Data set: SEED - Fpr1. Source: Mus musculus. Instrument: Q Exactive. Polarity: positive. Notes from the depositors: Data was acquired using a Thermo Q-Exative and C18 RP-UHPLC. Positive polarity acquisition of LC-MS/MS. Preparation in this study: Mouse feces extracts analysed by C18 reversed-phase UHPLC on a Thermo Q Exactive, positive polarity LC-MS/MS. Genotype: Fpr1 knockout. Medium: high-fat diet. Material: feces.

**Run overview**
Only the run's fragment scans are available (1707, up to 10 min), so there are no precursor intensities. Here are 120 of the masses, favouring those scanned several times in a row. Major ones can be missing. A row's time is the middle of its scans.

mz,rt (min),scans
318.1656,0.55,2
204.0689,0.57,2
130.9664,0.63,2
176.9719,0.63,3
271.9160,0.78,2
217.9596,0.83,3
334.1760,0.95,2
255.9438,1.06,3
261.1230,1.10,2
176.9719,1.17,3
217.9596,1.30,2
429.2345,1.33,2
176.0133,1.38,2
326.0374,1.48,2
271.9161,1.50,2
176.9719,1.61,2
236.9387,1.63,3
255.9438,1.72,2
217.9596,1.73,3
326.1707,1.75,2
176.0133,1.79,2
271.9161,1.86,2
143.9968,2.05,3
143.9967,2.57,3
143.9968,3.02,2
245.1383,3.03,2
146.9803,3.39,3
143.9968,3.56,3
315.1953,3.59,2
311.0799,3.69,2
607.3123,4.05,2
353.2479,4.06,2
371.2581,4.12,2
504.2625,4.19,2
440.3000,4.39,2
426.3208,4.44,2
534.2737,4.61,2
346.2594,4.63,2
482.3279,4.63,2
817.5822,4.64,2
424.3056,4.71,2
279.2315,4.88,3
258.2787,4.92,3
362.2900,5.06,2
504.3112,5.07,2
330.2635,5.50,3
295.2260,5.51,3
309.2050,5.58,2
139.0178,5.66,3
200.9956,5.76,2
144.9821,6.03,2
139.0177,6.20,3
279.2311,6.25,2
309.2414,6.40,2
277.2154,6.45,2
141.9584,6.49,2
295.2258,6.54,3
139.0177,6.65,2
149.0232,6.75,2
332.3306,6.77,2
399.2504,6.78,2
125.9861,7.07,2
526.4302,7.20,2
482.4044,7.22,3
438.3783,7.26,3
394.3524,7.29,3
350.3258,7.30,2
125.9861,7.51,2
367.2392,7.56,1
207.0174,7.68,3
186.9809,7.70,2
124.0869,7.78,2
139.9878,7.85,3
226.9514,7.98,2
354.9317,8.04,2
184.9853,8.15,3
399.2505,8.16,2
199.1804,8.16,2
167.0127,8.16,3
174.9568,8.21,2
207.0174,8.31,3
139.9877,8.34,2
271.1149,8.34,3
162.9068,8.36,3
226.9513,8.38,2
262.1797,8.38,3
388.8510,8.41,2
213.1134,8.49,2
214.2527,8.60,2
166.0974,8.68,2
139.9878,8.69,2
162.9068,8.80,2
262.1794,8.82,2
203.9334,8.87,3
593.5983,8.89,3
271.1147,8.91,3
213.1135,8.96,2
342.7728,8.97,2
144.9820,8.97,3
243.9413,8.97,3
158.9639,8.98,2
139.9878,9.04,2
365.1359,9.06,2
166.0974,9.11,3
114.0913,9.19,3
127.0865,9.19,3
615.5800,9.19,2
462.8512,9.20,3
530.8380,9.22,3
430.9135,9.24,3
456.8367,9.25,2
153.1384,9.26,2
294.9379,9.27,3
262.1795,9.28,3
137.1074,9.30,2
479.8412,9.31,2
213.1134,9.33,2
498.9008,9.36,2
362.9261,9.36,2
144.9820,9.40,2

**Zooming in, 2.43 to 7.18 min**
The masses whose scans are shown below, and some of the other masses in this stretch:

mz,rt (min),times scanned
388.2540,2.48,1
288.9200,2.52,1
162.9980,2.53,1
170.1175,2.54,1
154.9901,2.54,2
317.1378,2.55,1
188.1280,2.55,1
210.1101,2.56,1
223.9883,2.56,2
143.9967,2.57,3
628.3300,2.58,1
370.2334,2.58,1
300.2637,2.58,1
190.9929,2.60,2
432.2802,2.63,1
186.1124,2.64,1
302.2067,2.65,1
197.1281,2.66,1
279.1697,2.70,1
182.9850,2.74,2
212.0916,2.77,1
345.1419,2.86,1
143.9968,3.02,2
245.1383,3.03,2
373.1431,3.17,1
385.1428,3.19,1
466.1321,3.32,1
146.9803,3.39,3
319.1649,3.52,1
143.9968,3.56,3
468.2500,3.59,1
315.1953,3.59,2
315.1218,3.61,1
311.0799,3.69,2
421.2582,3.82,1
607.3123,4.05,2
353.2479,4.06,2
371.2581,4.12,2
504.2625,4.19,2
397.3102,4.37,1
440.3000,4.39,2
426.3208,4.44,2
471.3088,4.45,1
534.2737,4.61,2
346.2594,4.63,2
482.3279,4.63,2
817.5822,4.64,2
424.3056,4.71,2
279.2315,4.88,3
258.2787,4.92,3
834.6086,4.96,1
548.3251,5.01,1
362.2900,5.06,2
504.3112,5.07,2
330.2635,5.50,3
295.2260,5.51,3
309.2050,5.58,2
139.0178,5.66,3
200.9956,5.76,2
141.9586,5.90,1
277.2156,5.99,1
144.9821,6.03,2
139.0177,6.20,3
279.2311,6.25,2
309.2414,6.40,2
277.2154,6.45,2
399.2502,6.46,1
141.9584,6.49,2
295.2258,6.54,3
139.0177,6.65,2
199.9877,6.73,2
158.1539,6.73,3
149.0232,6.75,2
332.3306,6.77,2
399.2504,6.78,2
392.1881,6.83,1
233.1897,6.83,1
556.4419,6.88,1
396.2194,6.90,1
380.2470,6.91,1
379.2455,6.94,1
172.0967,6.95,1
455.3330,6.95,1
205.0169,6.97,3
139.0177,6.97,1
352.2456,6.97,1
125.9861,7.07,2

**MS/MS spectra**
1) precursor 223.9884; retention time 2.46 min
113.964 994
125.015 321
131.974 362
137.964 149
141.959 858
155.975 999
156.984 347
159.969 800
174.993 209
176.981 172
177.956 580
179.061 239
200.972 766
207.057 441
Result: Reads as inorganic or metal-containing ion.

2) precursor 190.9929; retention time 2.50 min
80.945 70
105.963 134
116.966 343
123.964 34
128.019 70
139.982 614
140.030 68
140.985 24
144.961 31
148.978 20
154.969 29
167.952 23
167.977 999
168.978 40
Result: Reads as inorganic or metal-containing ion.

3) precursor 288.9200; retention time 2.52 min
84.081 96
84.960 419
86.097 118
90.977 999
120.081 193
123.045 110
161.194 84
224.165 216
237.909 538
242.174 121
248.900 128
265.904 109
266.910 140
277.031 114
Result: Reads as inorganic or metal-containing ion.

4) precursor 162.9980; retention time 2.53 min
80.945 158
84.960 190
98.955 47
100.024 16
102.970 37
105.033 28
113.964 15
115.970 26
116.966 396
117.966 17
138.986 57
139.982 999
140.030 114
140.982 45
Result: Reads as inorganic or metal-containing ion.

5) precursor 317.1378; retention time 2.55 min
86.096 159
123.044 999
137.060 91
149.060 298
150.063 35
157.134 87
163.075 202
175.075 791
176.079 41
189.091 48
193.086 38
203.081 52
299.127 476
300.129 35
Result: Neutral losses: H2O to 299.127. Ranked ion formulas (unconfirmed): C12H22N4O4P+, score 0.57. Top candidate: [M+H]+ of C12H21N4O4P. Assuming C12H22N4O4P+: assigned product ions: 299.127 C12H20N4O3P+, 157.134 C8H17N2O+, 86.096 C5H12N+.

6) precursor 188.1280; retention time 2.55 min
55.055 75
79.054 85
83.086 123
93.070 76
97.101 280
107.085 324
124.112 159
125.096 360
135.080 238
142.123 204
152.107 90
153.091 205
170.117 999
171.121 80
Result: Tentatively 9-amino-9-oxononanoic acid, NC(=O)CCCCCCCC(=O)O (C9H17NO3, [M+H]+). Likely class: Fatty Acyls.
Candidates for C9H17NO3 [M+H]+, with the chance of each:
- 9-amino-9-oxononanoic acid, NC(=O)CCCCCCCC(=O)O: 52%
- 8-amino-7-oxononanoic acid, CC(N)C(=O)CCCCCC(=O)O: 7%
- 8-amino-2-methyl-8-oxooctanoic acid, CC(CCCCCC(N)=O)C(=O)O: 5%
- other: 36%
Peak formulas, by exact mass:
- m/z 55.055 C4H7+ (C5H11NO3 lost)
- m/z 79.054 C6H7+
- m/z 83.086 C6H11+ (C3H7NO3 lost)
- m/z 93.070 C7H9+
- m/z 97.101 C7H13+ (C2H5NO3 lost)
- m/z 107.085 C8H11+
- m/z 124.112 C8H14N+ (CH2O2 + H2O lost)
- m/z 125.096 C8H13O+ (CH5NO2 lost)
- m/z 135.080 C9H11O+ (2 H2O + NH3 lost)
- m/z 142.123 C8H16NO+ (CH2O2 lost)
- m/z 152.107 C9H14NO+ (2 H2O lost)
- m/z 153.091 C9H13O2+ (H2O + NH3 lost)
- m/z 170.117 C9H16NO2+ (H2O lost)

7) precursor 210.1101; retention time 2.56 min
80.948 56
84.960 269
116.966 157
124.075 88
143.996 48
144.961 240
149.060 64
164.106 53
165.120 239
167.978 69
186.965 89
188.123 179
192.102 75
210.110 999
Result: Elutes with scan 6, and together they fit one molecule, C9H17NO3, as [M+H]+ there and [M+Na]+ here. Going by this scan only: Reads as inorganic or metal-containing ion. A better scan would help confirm this.

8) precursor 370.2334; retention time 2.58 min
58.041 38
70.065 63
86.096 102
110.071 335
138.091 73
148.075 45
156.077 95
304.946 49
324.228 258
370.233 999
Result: Best ion formula, uncertain: C18H32N3O5+. A better scan would help confirm this.
Peak formulas, by exact mass:
- m/z 70.065 C4H8N+
- m/z 86.096 C5H12N+
- m/z 110.071 C5H8N3+
- m/z 138.091 C8H12NO+
- m/z 148.075 C9H10NO+
- m/z 156.077 C6H10N3O2+
- m/z 324.228 C17H30N3O3+ (CH2O2 lost)
- m/z 370.233 precursor

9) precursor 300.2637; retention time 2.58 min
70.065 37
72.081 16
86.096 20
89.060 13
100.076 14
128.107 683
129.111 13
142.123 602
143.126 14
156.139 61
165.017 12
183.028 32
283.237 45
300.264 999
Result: Best ion formula, uncertain: C16H34N3O2+. A better scan would help confirm this.
Peak formulas, by exact mass:
- m/z 70.065 C4H8N+
- m/z 128.107 C7H14NO+ (C9H20N2O lost)
- m/z 142.123 C8H16NO+ (C8H18N2O lost)
- m/z 156.139 C9H18NO+ (C7H16N2O lost)
- m/z 283.237 C16H31N2O2+ (NH3 lost)
- m/z 300.264 precursor

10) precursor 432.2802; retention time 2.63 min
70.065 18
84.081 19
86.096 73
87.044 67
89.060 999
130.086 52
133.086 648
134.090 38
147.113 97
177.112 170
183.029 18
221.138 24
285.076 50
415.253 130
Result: [M+NH4]+ of C18H38O10, probably Nonaethylene glycol, OCCOCCOCCOCCOCCOCCOCCOCCOCCO. Likely class: Organooxygen compounds.
Candidates for C18H38O10 [M+NH4]+, with the chance of each:
- Nonaethylene glycol, OCCOCCOCCOCCOCCOCCOCCOCCOCCO: 86%
- other: 14%
Peak formulas, by exact mass:
- m/z 87.044 C4H7O2+
- m/z 89.060 C4H9O2+ from *CCOCCO
- m/z 133.086 C6H13O3+ from *CCOCCOCCO
- m/z 177.112 C8H17O4+ from *CCOCCOCCOCCO
- m/z 415.253 C18H39O10+ (NH3 lost)

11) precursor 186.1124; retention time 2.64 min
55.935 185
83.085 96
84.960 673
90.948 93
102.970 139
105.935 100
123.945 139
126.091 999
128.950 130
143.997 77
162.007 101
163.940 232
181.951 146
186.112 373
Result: Ion C9H16NO3+, likely [M+H]+ of C9H15NO3; structure open. Much of the strong signal is not assigned to this ion.

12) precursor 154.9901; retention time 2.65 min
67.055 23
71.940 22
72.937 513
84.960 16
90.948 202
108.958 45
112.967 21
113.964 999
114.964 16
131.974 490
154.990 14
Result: Reads as inorganic or metal-containing ion.

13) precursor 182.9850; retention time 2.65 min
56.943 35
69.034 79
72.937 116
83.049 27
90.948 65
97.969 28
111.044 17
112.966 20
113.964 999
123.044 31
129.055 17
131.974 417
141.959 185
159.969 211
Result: Reads as inorganic or metal-containing ion.

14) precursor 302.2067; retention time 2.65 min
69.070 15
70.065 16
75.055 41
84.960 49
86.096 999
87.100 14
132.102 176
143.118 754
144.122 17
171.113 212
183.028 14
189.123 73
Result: Ion C14H28N3O4+, likely [M+H]+ of C14H27N3O4; structure open.
Candidates for C14H27N3O4 [M+H]+, with the chance of each:
- Gly-Ile-Ile, CCC(C)C(NC(=O)C(NC(=O)CN)C(C)CC)C(=O)O: 17%
- Gly-Leu-Ile, CCC(C)C(NC(=O)C(CC(C)C)NC(=O)CN)C(=O)O: 5%
- Gly-Ile-Leu, CCC(C)C(NC(=O)CN)C(=O)NC(CC(C)C)C(=O)O: 4%
- other: 74%
Peak formulas, by exact mass:
- m/z 75.055 C2H7N2O+
- m/z 86.096 C5H12N+
- m/z 132.102 C6H14NO2+ (C8H14N2O2 lost)
- m/z 143.118 C7H15N2O+ (C7H13NO3 lost)
- m/z 171.113 C8H15N2O2+ (C6H13NO2 lost)
- m/z 189.123 C8H17N2O3+ (C6H11NO lost)

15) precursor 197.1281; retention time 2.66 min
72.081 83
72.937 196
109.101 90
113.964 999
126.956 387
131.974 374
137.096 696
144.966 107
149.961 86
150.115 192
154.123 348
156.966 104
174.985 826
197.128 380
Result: Best ion formula, uncertain: C10H17N2O2+. Much of the strong signal is not assigned to this ion.

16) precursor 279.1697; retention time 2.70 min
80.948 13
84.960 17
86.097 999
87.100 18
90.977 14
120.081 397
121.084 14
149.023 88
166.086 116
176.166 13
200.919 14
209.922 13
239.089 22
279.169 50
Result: [M+H]+ of C15H22N2O3; probably H-Leu-Phe-OH, CC(C)CC(N)C(=O)NC(Cc1ccccc1)C(=O)O or a near isomer. Likely class: Carboxylic acids and derivatives.
Candidates for C15H22N2O3 [M+H]+, with the chance of each:
- H-Leu-Phe-OH, CC(C)CC(N)C(=O)NC(Cc1ccccc1)C(=O)O: 44%
- H-Ile-Phe, CCC(C)C(N)C(=O)NC(Cc1ccccc1)C(=O)O: 6%
- other: 50%
Peak formulas, by exact mass:
- m/z 86.097 C5H12N+ (C10H11NO3 lost)
- m/z 120.081 C8H10N+ (C7H13NO3 lost)
- m/z 149.023 C8H5O3+ (C7H18N2 lost)
- m/z 166.086 C9H12NO2+ (C6H11NO lost)
- m/z 279.169 precursor

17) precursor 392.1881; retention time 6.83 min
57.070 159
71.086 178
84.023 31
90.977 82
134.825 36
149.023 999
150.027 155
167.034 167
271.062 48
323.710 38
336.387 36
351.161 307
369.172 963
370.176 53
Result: By mass alone: 71.086 C5H11+, 57.070 C4H9+.

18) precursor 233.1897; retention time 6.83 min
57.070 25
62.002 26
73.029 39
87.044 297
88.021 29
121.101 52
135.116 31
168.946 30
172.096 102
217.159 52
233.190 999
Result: The ion is C16H25O+. A better scan would help confirm this.

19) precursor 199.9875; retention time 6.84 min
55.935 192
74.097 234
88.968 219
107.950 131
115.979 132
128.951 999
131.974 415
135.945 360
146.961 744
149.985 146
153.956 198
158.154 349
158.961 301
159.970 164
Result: Reads as inorganic or metal-containing ion.

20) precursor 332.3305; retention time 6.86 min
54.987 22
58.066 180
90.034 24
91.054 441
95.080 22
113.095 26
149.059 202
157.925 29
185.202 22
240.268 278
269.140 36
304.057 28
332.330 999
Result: [M]+ of C23H42N; probably Benzyl-dimethyl-tetradecylammonium, CCCCCCCCCCCCCC[N+](C)(C)Cc1ccccc1 or a near isomer. Likely class: Benzene and substituted derivatives.
Peak formulas, by exact mass:
- m/z 58.066 C3H8N+
- m/z 91.054 C7H7+
- m/z 240.268 C16H34N+ (C7H8 lost)
- m/z 332.330 precursor

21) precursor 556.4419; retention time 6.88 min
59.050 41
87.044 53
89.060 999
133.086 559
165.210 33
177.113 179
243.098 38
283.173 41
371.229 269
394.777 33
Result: [M+NH4]+ of C28H58O9; probably Octaethylene glycol monododecyl ether, CCCCCCCCCCCCOCCOCCOCCOCCOCCOCCOCCOCCO or a near isomer. Likely class: Organooxygen compounds.
Peak formulas, by exact mass:
- m/z 59.050 C3H7O+
- m/z 87.044 C4H7O2+
- m/z 89.060 C4H9O2+
- m/z 133.086 C6H13O3+
- m/z 177.113 C8H17O4+
- m/z 371.229 C16H35O9+ (C12H27N lost)

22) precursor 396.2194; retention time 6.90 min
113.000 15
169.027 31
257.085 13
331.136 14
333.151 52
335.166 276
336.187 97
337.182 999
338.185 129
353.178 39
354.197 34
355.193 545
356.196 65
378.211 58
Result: Ranked ion formulas (unconfirmed): C21H34NO4S+, score 0.62. Top candidate: [M+H]+ of C21H33NO4S. Assuming C21H34NO4S+: assigned ions: 378.211 C21H32NO3S+, 355.193 C19H31O4S+, 337.182 C19H29O3S+, 335.166 C19H27O3S+, 333.151 C19H25O3S+.

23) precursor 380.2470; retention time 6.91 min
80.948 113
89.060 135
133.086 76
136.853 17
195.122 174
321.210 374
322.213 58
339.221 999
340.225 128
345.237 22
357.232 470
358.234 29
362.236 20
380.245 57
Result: By mass alone: 133.086 C6H13O3+, 89.060 C4H9O2+.

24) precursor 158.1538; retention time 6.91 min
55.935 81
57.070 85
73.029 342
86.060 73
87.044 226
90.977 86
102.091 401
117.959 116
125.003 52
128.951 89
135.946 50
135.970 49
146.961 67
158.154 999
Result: Ion C9H20NO+, likely [M+H]+ of C9H19NO; structure open.

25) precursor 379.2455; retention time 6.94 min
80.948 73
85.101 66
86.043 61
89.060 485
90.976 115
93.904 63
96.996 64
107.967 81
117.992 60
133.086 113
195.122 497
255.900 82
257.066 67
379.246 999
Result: Best ion formula, uncertain: C20H36NaO5+. This ion alone may not settle the call.
Peak formulas, by exact mass:
- m/z 85.101 C6H13+
- m/z 195.122 C8H19O5+ (C12H17Na lost)
- m/z 379.246 precursor

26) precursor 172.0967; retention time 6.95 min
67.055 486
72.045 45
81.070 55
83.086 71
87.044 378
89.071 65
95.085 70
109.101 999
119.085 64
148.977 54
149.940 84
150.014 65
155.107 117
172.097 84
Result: Best ion formula, uncertain: C8H14NO3+.

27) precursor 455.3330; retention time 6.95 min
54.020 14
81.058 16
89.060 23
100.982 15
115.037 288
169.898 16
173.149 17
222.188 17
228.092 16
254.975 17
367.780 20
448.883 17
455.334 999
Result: The ion is C24H48NaO6+. Likely class: Fatty Acyls. A better scan would help confirm this.
Peak formulas, by exact mass:
- m/z 115.037 C3H8NaO3+
- m/z 455.334 precursor

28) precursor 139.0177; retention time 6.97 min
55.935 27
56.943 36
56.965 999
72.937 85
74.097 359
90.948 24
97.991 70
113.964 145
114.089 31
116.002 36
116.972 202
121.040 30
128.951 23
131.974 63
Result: Reads as inorganic or metal-containing ion.

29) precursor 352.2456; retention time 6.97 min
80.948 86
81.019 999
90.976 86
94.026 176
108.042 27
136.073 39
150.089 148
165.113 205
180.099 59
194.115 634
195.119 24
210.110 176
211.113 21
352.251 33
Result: Ion C18H35NNaO4+, likely [M+Na]+ of C18H35NO4; structure open.
Candidates for C18H35NO4 [M+Na]+, with the chance of each:
- CCCCCCCCC1OOC(CCCCCCCC(N)=O)O1 (in silico): 19%
- other: 81%
Peak formulas, by exact mass:
- m/z 94.026 C3H5NNaO+
- m/z 150.089 C7H13NNaO+
- m/z 165.113 C7H17O4+ (C11H18NNa lost)
- m/z 180.099 C8H15NNaO2+ (C10H20O2 lost)
- m/z 194.115 C9H17NNaO2+ (C9H18O2 lost)
- m/z 210.110 C9H17NNaO3+ (C9H18O lost)

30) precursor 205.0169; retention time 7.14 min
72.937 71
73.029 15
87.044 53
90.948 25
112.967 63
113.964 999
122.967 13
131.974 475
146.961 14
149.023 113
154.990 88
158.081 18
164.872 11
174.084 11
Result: Reads as inorganic or metal-containing ion.

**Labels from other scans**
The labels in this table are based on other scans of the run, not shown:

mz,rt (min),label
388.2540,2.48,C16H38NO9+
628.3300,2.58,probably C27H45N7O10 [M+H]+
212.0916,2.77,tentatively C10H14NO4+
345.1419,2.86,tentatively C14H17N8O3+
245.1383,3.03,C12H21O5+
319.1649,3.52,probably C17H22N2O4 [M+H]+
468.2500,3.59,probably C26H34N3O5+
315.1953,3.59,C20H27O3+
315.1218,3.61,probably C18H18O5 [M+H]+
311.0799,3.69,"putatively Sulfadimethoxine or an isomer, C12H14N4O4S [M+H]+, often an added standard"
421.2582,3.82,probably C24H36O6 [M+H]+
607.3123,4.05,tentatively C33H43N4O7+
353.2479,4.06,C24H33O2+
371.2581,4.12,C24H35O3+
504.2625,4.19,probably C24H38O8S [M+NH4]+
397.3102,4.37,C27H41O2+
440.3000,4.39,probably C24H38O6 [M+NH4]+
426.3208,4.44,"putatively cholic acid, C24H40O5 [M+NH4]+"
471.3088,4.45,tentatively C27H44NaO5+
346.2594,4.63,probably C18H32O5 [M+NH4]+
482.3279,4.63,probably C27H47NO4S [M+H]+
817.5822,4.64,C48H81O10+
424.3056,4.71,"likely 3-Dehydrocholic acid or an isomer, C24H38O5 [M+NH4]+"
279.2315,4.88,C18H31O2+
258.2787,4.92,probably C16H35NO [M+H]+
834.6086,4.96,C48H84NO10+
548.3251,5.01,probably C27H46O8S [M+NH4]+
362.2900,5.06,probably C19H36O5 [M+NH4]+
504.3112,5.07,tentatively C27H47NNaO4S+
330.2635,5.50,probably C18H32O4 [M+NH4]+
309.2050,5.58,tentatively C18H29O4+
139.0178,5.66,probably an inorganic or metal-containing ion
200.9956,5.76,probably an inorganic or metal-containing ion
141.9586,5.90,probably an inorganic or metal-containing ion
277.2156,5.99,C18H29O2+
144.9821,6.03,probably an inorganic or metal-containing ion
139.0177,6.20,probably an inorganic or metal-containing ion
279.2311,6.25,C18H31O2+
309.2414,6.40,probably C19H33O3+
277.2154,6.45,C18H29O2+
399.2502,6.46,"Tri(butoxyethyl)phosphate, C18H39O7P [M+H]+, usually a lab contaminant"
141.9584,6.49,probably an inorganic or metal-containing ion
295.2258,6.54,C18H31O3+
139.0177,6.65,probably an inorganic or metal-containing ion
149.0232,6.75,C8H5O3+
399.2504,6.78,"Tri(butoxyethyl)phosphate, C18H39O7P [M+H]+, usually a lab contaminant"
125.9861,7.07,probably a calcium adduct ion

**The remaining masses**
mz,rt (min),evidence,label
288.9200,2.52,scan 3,probably an inorganic or metal-containing ion
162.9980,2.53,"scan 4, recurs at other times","probably an inorganic or metal-containing ion (perhaps background, or a peak's tail)"
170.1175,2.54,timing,probably [M+H-H2O]+ of the molecule that gives 188.1280 (tentatively 9-amino-9-oxononanoic acid)
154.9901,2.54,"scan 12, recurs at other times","probably an inorganic or metal-containing ion (perhaps background, or a peak's tail)"
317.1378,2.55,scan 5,not assigned
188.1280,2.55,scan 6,"tentatively 9-amino-9-oxononanoic acid, C9H17NO3 [M+H]+"
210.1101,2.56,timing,probably [M+Na]+ of the molecule that gives 188.1280 (tentatively 9-amino-9-oxononanoic acid)
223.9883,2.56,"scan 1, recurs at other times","probably an inorganic or metal-containing ion (perhaps background, or a peak's tail)"
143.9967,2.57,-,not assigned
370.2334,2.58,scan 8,tentatively C18H32N3O5+
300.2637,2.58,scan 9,tentatively C16H34N3O2+
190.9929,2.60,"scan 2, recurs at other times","probably an inorganic or metal-containing ion (perhaps background, or a peak's tail)"
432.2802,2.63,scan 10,"likely Nonaethylene glycol, C18H38O10 [M+NH4]+, usually a lab contaminant"
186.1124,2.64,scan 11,probably C9H15NO3 [M+H]+ (the spectrum may be mixed)
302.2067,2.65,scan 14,probably C14H27N3O4 [M+H]+
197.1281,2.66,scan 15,tentatively C10H17N2O2+ (the spectrum may be mixed)
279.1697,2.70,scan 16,"likely H-Leu-Phe-OH or an isomer, C15H22N2O3 [M+H]+"
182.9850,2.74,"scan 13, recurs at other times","probably an inorganic or metal-containing ion (perhaps background, or a peak's tail)"
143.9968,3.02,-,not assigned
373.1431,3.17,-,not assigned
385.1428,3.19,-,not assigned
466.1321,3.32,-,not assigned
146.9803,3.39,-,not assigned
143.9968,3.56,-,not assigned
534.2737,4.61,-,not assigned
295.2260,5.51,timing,probably [M+H-H2O]+ of the molecule that gives 330.2635 (C18H32O4)
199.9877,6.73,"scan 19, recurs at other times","probably an inorganic or metal-containing ion (perhaps background, or a peak's tail)"
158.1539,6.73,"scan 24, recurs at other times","probably C9H19NO [M+H]+ (perhaps background, or a peak's tail)"
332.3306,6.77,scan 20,"likely Benzyl-dimethyl-tetradecylammonium or an isomer, C23H42N [M]+, usually a lab contaminant"
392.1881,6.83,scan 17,not assigned
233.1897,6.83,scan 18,probably C16H25O+
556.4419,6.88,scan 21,"likely Octaethylene glycol monododecyl ether or an isomer, C28H58O9 [M+NH4]+, usually a lab contaminant"
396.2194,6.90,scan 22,not assigned
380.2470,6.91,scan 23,not assigned
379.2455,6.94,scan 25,tentatively C20H36NaO5+
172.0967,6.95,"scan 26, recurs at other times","tentatively C8H14NO3+ (perhaps background, or a peak's tail)"
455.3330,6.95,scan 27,probably C24H48NaO6+
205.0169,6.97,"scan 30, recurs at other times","probably an inorganic or metal-containing ion (perhaps background, or a peak's tail)"
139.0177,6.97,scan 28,probably an inorganic or metal-containing ion
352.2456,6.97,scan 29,probably C18H35NO4 [M+Na]+

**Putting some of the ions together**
- At 2.55 min, 3 masses probably come from one molecule, tentatively 9-amino-9-oxononanoic acid (C9H17NO3): 188.1280 [M+H]+, 210.1101 [M+Na]+ and 170.1175 [M+H-H2O]+.
- At 5.50 min, 2 masses probably come from one molecule, C18H32O4: 330.2635 [M+NH4]+ and 295.2260 [M+H-H2O]+.